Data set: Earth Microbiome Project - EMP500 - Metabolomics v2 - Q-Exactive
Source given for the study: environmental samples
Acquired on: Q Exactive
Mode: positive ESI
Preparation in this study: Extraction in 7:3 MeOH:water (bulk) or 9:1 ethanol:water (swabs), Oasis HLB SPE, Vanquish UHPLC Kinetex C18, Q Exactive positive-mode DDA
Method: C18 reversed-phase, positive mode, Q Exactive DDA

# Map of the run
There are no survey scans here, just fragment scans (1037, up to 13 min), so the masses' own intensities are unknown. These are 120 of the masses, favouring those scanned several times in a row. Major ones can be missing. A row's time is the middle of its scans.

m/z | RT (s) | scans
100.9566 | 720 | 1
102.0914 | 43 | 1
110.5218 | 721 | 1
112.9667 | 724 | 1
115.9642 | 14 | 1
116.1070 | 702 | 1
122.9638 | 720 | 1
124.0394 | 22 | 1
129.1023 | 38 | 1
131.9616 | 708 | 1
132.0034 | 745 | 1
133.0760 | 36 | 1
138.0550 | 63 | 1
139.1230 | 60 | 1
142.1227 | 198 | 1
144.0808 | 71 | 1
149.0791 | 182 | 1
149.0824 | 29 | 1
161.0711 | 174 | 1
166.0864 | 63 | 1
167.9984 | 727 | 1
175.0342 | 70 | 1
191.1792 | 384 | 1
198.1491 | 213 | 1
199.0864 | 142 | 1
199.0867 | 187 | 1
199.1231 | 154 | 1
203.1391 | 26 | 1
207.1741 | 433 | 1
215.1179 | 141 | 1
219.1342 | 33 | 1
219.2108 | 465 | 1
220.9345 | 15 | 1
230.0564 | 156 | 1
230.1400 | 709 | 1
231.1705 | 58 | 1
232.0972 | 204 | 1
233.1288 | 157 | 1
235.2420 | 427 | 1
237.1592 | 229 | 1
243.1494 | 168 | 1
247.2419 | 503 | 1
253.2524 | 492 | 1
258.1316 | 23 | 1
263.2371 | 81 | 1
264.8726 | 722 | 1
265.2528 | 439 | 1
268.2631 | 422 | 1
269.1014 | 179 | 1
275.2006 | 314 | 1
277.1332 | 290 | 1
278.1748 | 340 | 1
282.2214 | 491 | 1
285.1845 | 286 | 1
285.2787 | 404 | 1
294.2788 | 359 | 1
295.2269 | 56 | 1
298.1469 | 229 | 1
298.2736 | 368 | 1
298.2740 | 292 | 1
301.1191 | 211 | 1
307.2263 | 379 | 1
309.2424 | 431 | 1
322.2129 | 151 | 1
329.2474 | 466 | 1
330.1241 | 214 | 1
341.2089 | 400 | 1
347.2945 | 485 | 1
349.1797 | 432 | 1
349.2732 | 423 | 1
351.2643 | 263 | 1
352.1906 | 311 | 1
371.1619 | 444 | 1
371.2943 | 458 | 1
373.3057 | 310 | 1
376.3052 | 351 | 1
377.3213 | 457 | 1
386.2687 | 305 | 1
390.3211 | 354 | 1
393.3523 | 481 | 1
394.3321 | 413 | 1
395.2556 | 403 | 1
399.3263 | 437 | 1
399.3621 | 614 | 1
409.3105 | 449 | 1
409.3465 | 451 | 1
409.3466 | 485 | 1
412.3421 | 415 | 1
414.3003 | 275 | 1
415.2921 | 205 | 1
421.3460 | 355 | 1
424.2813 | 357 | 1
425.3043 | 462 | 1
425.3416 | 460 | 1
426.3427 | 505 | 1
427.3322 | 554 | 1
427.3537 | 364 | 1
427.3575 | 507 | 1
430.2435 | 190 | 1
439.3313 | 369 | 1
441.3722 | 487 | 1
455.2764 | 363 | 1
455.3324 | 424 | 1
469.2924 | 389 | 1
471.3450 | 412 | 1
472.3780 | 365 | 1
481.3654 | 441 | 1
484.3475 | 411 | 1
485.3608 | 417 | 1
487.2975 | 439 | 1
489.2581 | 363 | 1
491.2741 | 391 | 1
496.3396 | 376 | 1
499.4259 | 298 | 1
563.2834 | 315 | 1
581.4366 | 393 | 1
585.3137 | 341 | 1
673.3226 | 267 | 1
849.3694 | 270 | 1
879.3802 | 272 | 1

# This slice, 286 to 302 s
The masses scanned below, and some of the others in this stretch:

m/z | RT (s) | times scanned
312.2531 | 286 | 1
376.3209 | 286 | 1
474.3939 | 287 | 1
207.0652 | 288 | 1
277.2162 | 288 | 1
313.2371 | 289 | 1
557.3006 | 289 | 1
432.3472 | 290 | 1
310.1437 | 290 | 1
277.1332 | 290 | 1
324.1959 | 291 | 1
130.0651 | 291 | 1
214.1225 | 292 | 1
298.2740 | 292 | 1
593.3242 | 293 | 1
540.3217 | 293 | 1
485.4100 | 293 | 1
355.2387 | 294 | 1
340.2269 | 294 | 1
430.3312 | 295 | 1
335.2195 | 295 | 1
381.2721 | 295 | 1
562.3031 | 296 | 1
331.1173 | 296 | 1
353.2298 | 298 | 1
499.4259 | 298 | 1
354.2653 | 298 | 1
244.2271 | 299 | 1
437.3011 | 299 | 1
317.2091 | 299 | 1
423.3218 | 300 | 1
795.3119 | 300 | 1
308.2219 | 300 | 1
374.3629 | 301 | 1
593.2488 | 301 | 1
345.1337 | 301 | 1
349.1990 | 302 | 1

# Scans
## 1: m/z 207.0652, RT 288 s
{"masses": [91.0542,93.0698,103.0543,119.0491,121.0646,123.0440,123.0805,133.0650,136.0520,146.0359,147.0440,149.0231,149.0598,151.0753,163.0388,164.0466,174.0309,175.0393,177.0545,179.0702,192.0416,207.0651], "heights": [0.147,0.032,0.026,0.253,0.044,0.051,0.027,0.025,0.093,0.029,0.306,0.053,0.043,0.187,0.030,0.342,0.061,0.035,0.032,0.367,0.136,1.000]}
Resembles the [M+H-H2O]+ spectrum of 3,4-Dimethoxycinnamic acid (COc1ccc(C=CC(=O)O)cc1OC, m/z 191.0703); the precursor differs by +O. (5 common, 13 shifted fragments) That gives C11H11O4+. The link is tentative.
Peak assignments:
- m/z 91.0542 C7H7+
- m/z 103.0543 C8H7+
- m/z 119.0491 C8H7O+ loss of C3H4O3
- m/z 121.0646 C8H9O+ loss of C3H2O3
- m/z 123.0440 C7H7O2+ loss of C4H4O2
- m/z 133.0650 C9H9O+ loss of C2H2O3
- m/z 136.0520 C8H8O2+•
- m/z 147.0440 C9H7O2+ loss of C2H4O2
- m/z 149.0231 C8H5O3+ loss of C3H6O
- m/z 149.0598 C9H9O2+ loss of C2H2O2
- m/z 151.0753 C9H11O2+ loss of C2O2
- m/z 163.0388 C9H7O3+ loss of C2H4O
- m/z 164.0466 C9H8O3+•
- m/z 177.0545 C10H9O3+ loss of CH2O
- m/z 179.0702 C10H11O3+ loss of CO
- m/z 192.0416 C10H8O4+•
- m/z 207.0651 precursor

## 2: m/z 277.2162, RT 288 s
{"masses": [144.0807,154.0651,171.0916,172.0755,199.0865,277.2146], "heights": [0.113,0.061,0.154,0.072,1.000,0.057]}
Ion formula C18H29O2+; adduct and structure open. A better scan would help confirm this. Much of the strong signal is not assigned to this ion.

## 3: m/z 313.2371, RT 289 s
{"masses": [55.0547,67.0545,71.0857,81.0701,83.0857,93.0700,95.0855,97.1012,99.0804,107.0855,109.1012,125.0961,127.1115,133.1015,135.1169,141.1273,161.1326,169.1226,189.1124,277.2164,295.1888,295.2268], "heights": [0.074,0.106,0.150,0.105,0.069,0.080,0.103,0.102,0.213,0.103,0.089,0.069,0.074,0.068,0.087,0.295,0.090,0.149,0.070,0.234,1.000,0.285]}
Ion formula probably C18H33O4+. Estimated probability 0.80.
Peak assignments:
- m/z 55.0547 C4H7+
- m/z 67.0545 C5H7+
- m/z 71.0857 C5H11+
- m/z 81.0701 C6H9+
- m/z 83.0857 C6H11+
- m/z 93.0700 C7H9+
- m/z 95.0855 C7H11+
- m/z 97.1012 C7H13+
- m/z 99.0804 C6H11O+
- m/z 107.0855 C8H11+
- m/z 109.1012 C8H13+
- m/z 125.0961 C8H13O+
- m/z 127.1115 C8H15O+
- m/z 133.1015 C10H13+
- m/z 135.1169 C10H15+
- m/z 141.1273 C9H17O+
- m/z 161.1326 C12H17+
- m/z 169.1226 C10H17O2+
- m/z 189.1124 C9H17O4+
- m/z 277.2164 C18H29O2+ loss of 2 H2O
- m/z 295.2268 C18H31O3+ loss of H2O

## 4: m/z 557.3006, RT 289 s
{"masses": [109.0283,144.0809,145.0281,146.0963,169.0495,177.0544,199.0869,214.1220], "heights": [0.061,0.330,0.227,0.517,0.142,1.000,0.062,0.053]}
Small ions: 169.0495 C8H9O4+, 146.0963 C10H12N+, 144.0809 C10H10N+, 109.0283 C6H5O2+. Candidate ion formulas, none certain: C34H41N2O5+ 0.49. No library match.

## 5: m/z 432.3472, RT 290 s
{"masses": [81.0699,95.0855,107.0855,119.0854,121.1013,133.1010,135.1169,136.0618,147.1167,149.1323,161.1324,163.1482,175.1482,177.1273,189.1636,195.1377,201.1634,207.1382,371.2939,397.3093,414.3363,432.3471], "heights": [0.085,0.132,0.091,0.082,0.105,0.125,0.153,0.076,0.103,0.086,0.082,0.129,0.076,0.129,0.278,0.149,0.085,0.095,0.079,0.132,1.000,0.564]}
Ion C27H46NO3+, likely [M+H]+ of C27H45NO3; structure open. Estimated probability 0.83.
Peak assignments:
- m/z 81.0699 C6H9+
- m/z 95.0855 C7H11+
- m/z 107.0855 C8H11+
- m/z 119.0854 C9H11+
- m/z 121.1013 C9H13+
- m/z 133.1010 C10H13+
- m/z 135.1169 C10H15+
- m/z 147.1167 C11H15+
- m/z 149.1323 C11H17+
- m/z 161.1324 C12H17+
- m/z 163.1482 C12H19+
- m/z 175.1482 C13H19+
- m/z 177.1273 C12H17O+
- m/z 189.1636 C14H21+
- m/z 195.1377 C12H19O2+
- m/z 201.1634 C15H21+
- m/z 207.1382 C13H19O2+
- m/z 371.2939 C25H39O2+ loss of C2H7NO
- m/z 397.3093 C27H41O2+ loss of H2O + NH3
- m/z 414.3363 C27H44NO2+ loss of H2O
- m/z 432.3471 precursor

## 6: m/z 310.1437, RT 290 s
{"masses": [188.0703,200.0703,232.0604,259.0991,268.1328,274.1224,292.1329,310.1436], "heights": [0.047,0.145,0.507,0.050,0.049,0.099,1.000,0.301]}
Ion C19H20NO3+, likely [M+H]+ of C19H19NO3; structure open. Estimated probability 0.96.
Peak assignments:
- m/z 188.0703 C11H10NO2+
- m/z 200.0703 C12H10NO2+
- m/z 268.1328 C17H18NO2+ loss of C2H2O
- m/z 274.1224 C19H16NO+ loss of 2 H2O
- m/z 292.1329 C19H18NO2+ loss of H2O
- m/z 310.1436 precursor

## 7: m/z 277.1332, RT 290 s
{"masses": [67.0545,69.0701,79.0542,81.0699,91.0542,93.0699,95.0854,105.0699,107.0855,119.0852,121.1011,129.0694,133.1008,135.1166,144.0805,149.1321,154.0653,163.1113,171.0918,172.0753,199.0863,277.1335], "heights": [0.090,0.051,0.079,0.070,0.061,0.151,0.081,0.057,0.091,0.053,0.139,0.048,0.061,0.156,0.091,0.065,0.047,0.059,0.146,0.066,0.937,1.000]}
Ion formula probably C18H17N2O+. Estimated probability 0.80.
Peak assignments:
- m/z 67.0545 C5H7+
- m/z 69.0701 C5H9+
- m/z 79.0542 C6H7+
- m/z 81.0699 C6H9+
- m/z 91.0542 C7H7+
- m/z 93.0699 C7H9+
- m/z 95.0854 C7H11+
- m/z 105.0699 C8H9+
- m/z 107.0855 C8H11+
- m/z 119.0852 C9H11+
- m/z 129.0694 C10H9+
- m/z 133.1008 C10H13+
- m/z 144.0805 C10H10N+
- m/z 154.0653 C11H8N+
- m/z 171.0918 C11H11N2+
- m/z 172.0753 C11H10NO+
- m/z 199.0863 C12H11N2O+ loss of C6H6
- m/z 277.1335 precursor

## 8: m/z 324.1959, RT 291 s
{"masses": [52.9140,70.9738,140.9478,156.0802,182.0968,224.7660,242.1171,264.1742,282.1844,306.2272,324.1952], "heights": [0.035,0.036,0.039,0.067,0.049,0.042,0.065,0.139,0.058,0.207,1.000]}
Ion C21H26NO2+, likely [M+H]+ of C21H25NO2; structure open. Estimated probability 0.70.
Chance of each structure for C21H25NO2 [M+H]+:
- PEPAP, CC(=O)OC1(c2ccccc2)CCN(CCc2ccccc2)CC1, p=0.41
- other, p=0.59
Peak assignments:
- m/z 156.0802 C11H10N+
- m/z 182.0968 C13H12N+
- m/z 242.1171 C15H16NO2+ loss of C6H10
- m/z 264.1742 C19H22N+ loss of C2H4O2
- m/z 282.1844 C19H24NO+ loss of C2H2O
- m/z 324.1952 precursor

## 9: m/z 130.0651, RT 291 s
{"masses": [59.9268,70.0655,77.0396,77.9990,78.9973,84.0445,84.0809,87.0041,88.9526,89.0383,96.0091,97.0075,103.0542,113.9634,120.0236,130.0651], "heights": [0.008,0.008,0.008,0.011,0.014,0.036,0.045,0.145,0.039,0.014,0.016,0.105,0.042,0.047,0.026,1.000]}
Ion formula C9H8N+; adduct and structure open. Another ion of the same compound would help confirm this.

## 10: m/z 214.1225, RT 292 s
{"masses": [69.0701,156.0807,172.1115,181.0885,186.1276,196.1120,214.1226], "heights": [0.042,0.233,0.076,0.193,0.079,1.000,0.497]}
Ion C14H16NO+, likely [M+H]+ of C14H15NO; structure open. Estimated probability 0.88.
Chance of each structure for C14H15NO [M+H]+:
- [6-[(1E)-3-methylbuta-1,3-dienyl]-1H-indol-3-yl]methanol, C=C(C)C=Cc1ccc2c(CO)c[nH]c2c1, p=0.10
- other, p=0.90
Peak assignments:
- m/z 69.0701 C5H9+
- m/z 156.0807 C11H10N+ loss of C3H6O
- m/z 172.1115 C12H14N+ loss of C2H2O
- m/z 181.0885 C13H11N+•
- m/z 186.1276 C13H16N+ loss of CO
- m/z 196.1120 C14H14N+ loss of H2O
- m/z 214.1226 precursor

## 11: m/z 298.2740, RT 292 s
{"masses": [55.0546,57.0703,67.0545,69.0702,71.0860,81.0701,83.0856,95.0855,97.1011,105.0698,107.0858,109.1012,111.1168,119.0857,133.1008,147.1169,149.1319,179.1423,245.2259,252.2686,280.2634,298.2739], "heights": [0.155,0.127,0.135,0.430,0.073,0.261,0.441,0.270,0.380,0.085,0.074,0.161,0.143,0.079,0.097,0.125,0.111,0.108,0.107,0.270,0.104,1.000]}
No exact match. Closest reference: FA 18:2 ([M+H]+ 281.2475), shifted by +17.0265 (+H3N). (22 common, 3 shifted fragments) Ion formula C18H36NO2+. The link is tentative.
Peak assignments:
- m/z 57.0703 C4H9+
- m/z 67.0545 C5H7+
- m/z 69.0702 C5H9+
- m/z 71.0860 C5H11+
- m/z 81.0701 C6H9+
- m/z 83.0856 C6H11+
- m/z 95.0855 C7H11+
- m/z 97.1011 C7H13+
- m/z 105.0698 C8H9+
- m/z 107.0858 C8H11+
- m/z 109.1012 C8H13+
- m/z 111.1168 C8H15+
- m/z 119.0857 C9H11+
- m/z 133.1008 C10H13+
- m/z 147.1169 C11H15+
- m/z 149.1319 C11H17+
- m/z 245.2259 C18H29+ loss of 2 H2O + NH3
- m/z 280.2634 C18H34NO+ loss of H2O
- m/z 298.2739 precursor

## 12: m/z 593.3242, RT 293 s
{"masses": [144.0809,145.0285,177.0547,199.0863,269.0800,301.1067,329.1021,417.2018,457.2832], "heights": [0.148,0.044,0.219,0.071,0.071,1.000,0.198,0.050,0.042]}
Ion formula probably C33H43N4O6+. What was isolated is the M+2 isotope of that ion. Estimated probability 0.61.

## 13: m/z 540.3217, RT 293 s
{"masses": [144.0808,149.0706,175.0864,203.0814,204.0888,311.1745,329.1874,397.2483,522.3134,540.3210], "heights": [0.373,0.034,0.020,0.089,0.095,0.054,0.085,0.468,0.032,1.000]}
Candidate ion formulas, none certain: C34H42N3O3+ 0.67. Top candidate: [M+H]+ of C34H41N3O3. Under C34H42N3O3+: assigned product ions: 522.3134 C34H40N3O2+, 397.2483 C24H33N2O3+, 311.1745 C19H23N2O2+, 203.0814 C11H11N2O2+, 175.0864 C10H11N2O+, 149.0706 C8H9N2O+, 144.0808 C10H10N+. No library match.

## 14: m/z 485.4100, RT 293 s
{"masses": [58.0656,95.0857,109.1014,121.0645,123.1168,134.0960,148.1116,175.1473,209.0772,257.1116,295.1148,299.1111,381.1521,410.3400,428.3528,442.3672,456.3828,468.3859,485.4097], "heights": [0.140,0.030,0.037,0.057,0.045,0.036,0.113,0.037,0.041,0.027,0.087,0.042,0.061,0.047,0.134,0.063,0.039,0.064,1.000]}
Ion formula probably C31H53N2O2+. Estimated probability 0.68.
Peak assignments:
- m/z 58.0656 C3H8N+
- m/z 95.0857 C7H11+
- m/z 109.1014 C8H13+
- m/z 121.0645 C8H9O+
- m/z 123.1168 C9H15+
- m/z 134.0960 C9H12N+
- m/z 148.1116 C10H14N+
- m/z 175.1473 C13H19+
- m/z 428.3528 C28H46NO2+ loss of C3H7N
- m/z 442.3672 C29H48NO2+ loss of C2H5N
- m/z 456.3828 C30H50NO2+ loss of CH3N
- m/z 485.4097 precursor

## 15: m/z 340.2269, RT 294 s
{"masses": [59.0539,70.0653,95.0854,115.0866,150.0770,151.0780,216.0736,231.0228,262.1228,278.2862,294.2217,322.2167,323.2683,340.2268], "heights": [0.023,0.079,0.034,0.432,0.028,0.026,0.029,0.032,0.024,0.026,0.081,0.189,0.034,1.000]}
Precursor loses H2O to 322.2167, CH2O2 to 294.2217. Small ions: 150.0770 C6H8N5+, 115.0866 C5H11N2O+, 95.0854 C7H11+, 70.0653 C4H8N+. Commonly read as 70.0653 (proline immonium), though other structures fit. No formula scored well. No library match.

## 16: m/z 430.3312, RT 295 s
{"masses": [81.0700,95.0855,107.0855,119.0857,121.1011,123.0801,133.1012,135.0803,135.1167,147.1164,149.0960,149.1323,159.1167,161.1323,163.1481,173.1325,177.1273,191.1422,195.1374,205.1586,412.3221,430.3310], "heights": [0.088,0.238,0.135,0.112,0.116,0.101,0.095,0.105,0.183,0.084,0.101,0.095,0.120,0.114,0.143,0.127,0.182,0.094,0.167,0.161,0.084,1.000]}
Ion formula C27H44NO3+; adduct and structure open. Estimated probability 0.99.
Peak assignments:
- m/z 81.0700 C6H9+
- m/z 95.0855 C7H11+
- m/z 107.0855 C8H11+
- m/z 119.0857 C9H11+
- m/z 121.1011 C9H13+
- m/z 123.0801 C8H11O+
- m/z 133.1012 C10H13+
- m/z 135.0803 C9H11O+
- m/z 135.1167 C10H15+
- m/z 147.1164 C11H15+
- m/z 149.0960 C10H13O+
- m/z 149.1323 C11H17+
- m/z 159.1167 C12H15+
- m/z 161.1323 C12H17+
- m/z 163.1481 C12H19+
- m/z 173.1325 C13H17+
- m/z 177.1273 C12H17O+
- m/z 191.1422 C13H19O+
- m/z 195.1374 C12H19O2+
- m/z 205.1586 C14H21O+
- m/z 412.3221 C27H42NO2+ loss of H2O
- m/z 430.3310 precursor

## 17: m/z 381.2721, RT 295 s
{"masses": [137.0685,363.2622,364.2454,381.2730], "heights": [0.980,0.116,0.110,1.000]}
Ion C19H38N2NaO4+, likely [M+Na]+ of C19H38N2O4; structure open. Estimated probability 0.76.
Chance of each structure for C19H38N2O4 [M+Na]+:
- CCCCCCCCCCC(O)CC(=O)NC(CCCCN)C(=O)O (in silico), p=0.11
- other, p=0.89
Peak assignments:
- m/z 137.0685 C5H10N2NaO+
- m/z 363.2622 C19H36N2NaO3+ loss of H2O
- m/z 364.2454 C19H35NNaO4+ loss of NH3
- m/z 381.2730 precursor

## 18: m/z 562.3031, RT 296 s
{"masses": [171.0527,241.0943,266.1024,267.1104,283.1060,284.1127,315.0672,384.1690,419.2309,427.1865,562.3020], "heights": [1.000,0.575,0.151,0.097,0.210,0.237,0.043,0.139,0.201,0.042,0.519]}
Ion formula probably C27H48NO9S+. A better scan would help confirm this. Estimated probability 0.52.
Peak assignments:
- m/z 171.0527 C7H9NO4+•
- m/z 241.0943 C11H15NO5+•
- m/z 266.1024 C13H16NO5+
- m/z 284.1127 C13H18NO6+
- m/z 384.1690 C15H30NO8S+
- m/z 562.3020 precursor

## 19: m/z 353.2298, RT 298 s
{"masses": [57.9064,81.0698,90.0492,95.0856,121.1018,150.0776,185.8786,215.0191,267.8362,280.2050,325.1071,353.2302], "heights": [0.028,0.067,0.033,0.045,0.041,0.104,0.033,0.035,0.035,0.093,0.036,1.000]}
Ion formula probably C18H34NaO5+. A better scan would help confirm this.

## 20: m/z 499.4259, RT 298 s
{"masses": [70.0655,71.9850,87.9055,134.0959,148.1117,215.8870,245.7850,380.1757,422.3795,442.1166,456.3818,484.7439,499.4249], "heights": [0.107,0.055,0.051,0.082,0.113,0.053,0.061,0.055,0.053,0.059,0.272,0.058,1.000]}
Ion formula probably C32H55N2O2+.

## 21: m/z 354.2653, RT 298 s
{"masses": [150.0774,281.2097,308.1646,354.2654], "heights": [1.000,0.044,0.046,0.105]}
Ion formula probably C20H36NO4+. A better scan would help confirm this.

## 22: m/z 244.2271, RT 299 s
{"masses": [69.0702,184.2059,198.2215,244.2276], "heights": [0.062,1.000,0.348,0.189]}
Ion C14H30NO2+, likely [M+H]+ of C14H29NO2; structure open. Estimated probability 0.98.
Peak assignments:
- m/z 69.0702 C5H9+
- m/z 184.2059 C12H26N+ loss of C2H4O2
- m/z 198.2215 C13H28N+ loss of CH2O2
- m/z 244.2276 precursor

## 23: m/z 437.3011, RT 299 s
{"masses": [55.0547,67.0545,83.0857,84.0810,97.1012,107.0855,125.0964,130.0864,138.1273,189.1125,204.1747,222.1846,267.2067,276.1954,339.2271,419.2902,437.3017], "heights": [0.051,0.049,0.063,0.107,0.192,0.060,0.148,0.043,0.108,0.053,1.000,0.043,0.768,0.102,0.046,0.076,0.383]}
Ion C24H41N2O5+, likely [M+H]+ of C24H40N2O5; structure open. Estimated probability 0.88.
Peak assignments:
- m/z 55.0547 C4H7+
- m/z 67.0545 C5H7+
- m/z 83.0857 C6H11+
- m/z 84.0810 C5H10N+
- m/z 97.1012 C7H13+
- m/z 107.0855 C8H11+
- m/z 125.0964 C8H13O+
- m/z 130.0864 C6H12NO2+
- m/z 138.1273 C9H16N+
- m/z 189.1125 C9H17O4+
- m/z 204.1747 C14H22N+
- m/z 222.1846 C14H24NO+
- m/z 267.2067 C15H27N2O2+
- m/z 276.1954 C17H26NO2+
- m/z 339.2271 C18H31N2O4+ loss of C6H10O
- m/z 419.2902 C24H39N2O4+ loss of H2O
- m/z 437.3017 precursor

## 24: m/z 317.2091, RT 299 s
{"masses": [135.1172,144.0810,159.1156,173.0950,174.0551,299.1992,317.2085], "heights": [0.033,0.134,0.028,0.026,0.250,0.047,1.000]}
Ion formula C18H30NaO3+; adduct and structure open. Another ion of the same compound would help confirm this.

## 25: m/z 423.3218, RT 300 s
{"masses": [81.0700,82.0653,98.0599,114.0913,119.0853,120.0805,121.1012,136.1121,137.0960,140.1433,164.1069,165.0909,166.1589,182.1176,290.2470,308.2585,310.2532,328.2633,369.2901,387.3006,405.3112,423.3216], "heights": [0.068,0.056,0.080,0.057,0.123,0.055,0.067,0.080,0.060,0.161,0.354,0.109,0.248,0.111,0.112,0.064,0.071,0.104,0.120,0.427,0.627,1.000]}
Ion formula C24H43N2O4+; adduct and structure open. Estimated probability 0.99.
Peak assignments:
- m/z 81.0700 C6H9+
- m/z 82.0653 C5H8N+
- m/z 98.0599 C5H8NO+
- m/z 114.0913 C6H12NO+
- m/z 119.0853 C9H11+
- m/z 120.0805 C8H10N+
- m/z 121.1012 C9H13+
- m/z 136.1121 C9H14N+
- m/z 137.0960 C9H13O+
- m/z 140.1433 C9H18N+
- m/z 164.1069 C10H14NO+
- m/z 165.0909 C10H13O2+
- m/z 166.1589 C11H20N+
- m/z 182.1176 C10H16NO2+
- m/z 290.2470 C19H32NO+
- m/z 308.2585 C19H34NO2+
- m/z 310.2532 C22H32N+
- m/z 328.2633 C22H34NO+
- m/z 369.2901 C24H37N2O+ loss of 3 H2O
- m/z 387.3006 C24H39N2O2+ loss of 2 H2O
- m/z 405.3112 C24H41N2O3+ loss of H2O
- m/z 423.3216 precursor

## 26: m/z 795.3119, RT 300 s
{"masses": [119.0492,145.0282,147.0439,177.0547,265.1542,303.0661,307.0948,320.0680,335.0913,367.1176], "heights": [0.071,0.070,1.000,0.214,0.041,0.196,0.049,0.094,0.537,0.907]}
Ion formula probably C44H47N2O12+. Estimated probability 0.61.
Peak assignments:
- m/z 119.0492 C8H7O+
- m/z 145.0282 C9H5O2+
- m/z 147.0439 C9H7O2+
- m/z 177.0547 C10H9O3+
- m/z 265.1542 C14H21N2O3+
- m/z 335.0913 C20H15O5+
- m/z 367.1176 C21H19O6+

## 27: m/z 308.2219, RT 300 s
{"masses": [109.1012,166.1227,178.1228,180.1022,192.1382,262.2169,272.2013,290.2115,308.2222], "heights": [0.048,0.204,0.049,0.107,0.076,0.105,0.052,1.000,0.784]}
[M+H]+ of C18H29NO3; best candidate, uncertain: O=C(O)CC1(CN2CC3(CCCCC3)CC2=O)CCCCC1. Estimated probability 0.58. Class: Azaspirodecane derivatives.
Chance of each structure for C18H29NO3 [M+H]+:
- O=C(O)CC1(CN2CC3(CCCCC3)CC2=O)CCCCC1, p=0.58
- Neovasipyridone E, CCC(=O)C1=CN(CC)C(C(C)=CC(C)CC)C(C)(O)C1=O, p=0.07
- other, p=0.35
Peak assignments:
- m/z 109.1012 C8H13+
- m/z 166.1227 C10H16NO+
- m/z 178.1228 C11H16NO+
- m/z 180.1022 C10H14NO2+
- m/z 192.1382 C12H18NO+
- m/z 262.2169 C17H28NO+ loss of CH2O2
- m/z 272.2013 C18H26NO+ loss of 2 H2O
- m/z 290.2115 C18H28NO2+ loss of H2O
- m/z 308.2222 precursor

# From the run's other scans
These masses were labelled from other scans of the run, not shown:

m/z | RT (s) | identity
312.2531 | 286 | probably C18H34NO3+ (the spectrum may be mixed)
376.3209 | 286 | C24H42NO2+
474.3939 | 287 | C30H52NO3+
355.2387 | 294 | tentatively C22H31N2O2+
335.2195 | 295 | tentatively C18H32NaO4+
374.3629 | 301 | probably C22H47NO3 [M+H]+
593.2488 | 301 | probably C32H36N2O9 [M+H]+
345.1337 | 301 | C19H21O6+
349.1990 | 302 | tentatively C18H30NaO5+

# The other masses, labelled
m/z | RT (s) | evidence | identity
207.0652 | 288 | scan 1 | C11H11O4+
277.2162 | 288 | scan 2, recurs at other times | probably C18H29O2+ (the spectrum may be mixed) (perhaps background, or a peak's tail)
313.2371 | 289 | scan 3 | tentatively C18H33O4+
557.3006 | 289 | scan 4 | no label
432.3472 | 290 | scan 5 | probably C27H45NO3 [M+H]+
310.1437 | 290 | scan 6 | probably C19H19NO3 [M+H]+
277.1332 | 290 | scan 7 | tentatively C18H17N2O+
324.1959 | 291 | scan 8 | probably C21H25NO2 [M+H]+
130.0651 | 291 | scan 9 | probably C9H8N+
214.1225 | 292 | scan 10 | probably C14H15NO [M+H]+
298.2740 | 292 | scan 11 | C18H36NO2+
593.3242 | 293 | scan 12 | perhaps an isotope peak of C33H43N4O6+
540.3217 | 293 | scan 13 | no label
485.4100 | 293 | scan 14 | tentatively C31H53N2O2+
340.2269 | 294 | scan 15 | no label
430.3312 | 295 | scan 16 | C27H44NO3+
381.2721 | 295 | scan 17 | probably C19H38N2O4 [M+Na]+
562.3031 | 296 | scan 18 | tentatively C27H48NO9S+
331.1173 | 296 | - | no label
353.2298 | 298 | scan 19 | tentatively C18H34NaO5+
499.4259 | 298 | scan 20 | tentatively C32H55N2O2+
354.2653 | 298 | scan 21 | tentatively C20H36NO4+
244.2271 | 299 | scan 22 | probably C14H29NO2 [M+H]+
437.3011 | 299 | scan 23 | probably C24H40N2O5 [M+H]+
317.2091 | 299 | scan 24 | probably C18H30NaO3+
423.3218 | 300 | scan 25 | C24H43N2O4+
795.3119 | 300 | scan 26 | tentatively C44H47N2O12+
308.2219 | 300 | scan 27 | tentatively O=C(O)CC1(CN2CC3(CCCCC3)CC2=O)CCCCC1, C18H29NO3 [M+H]+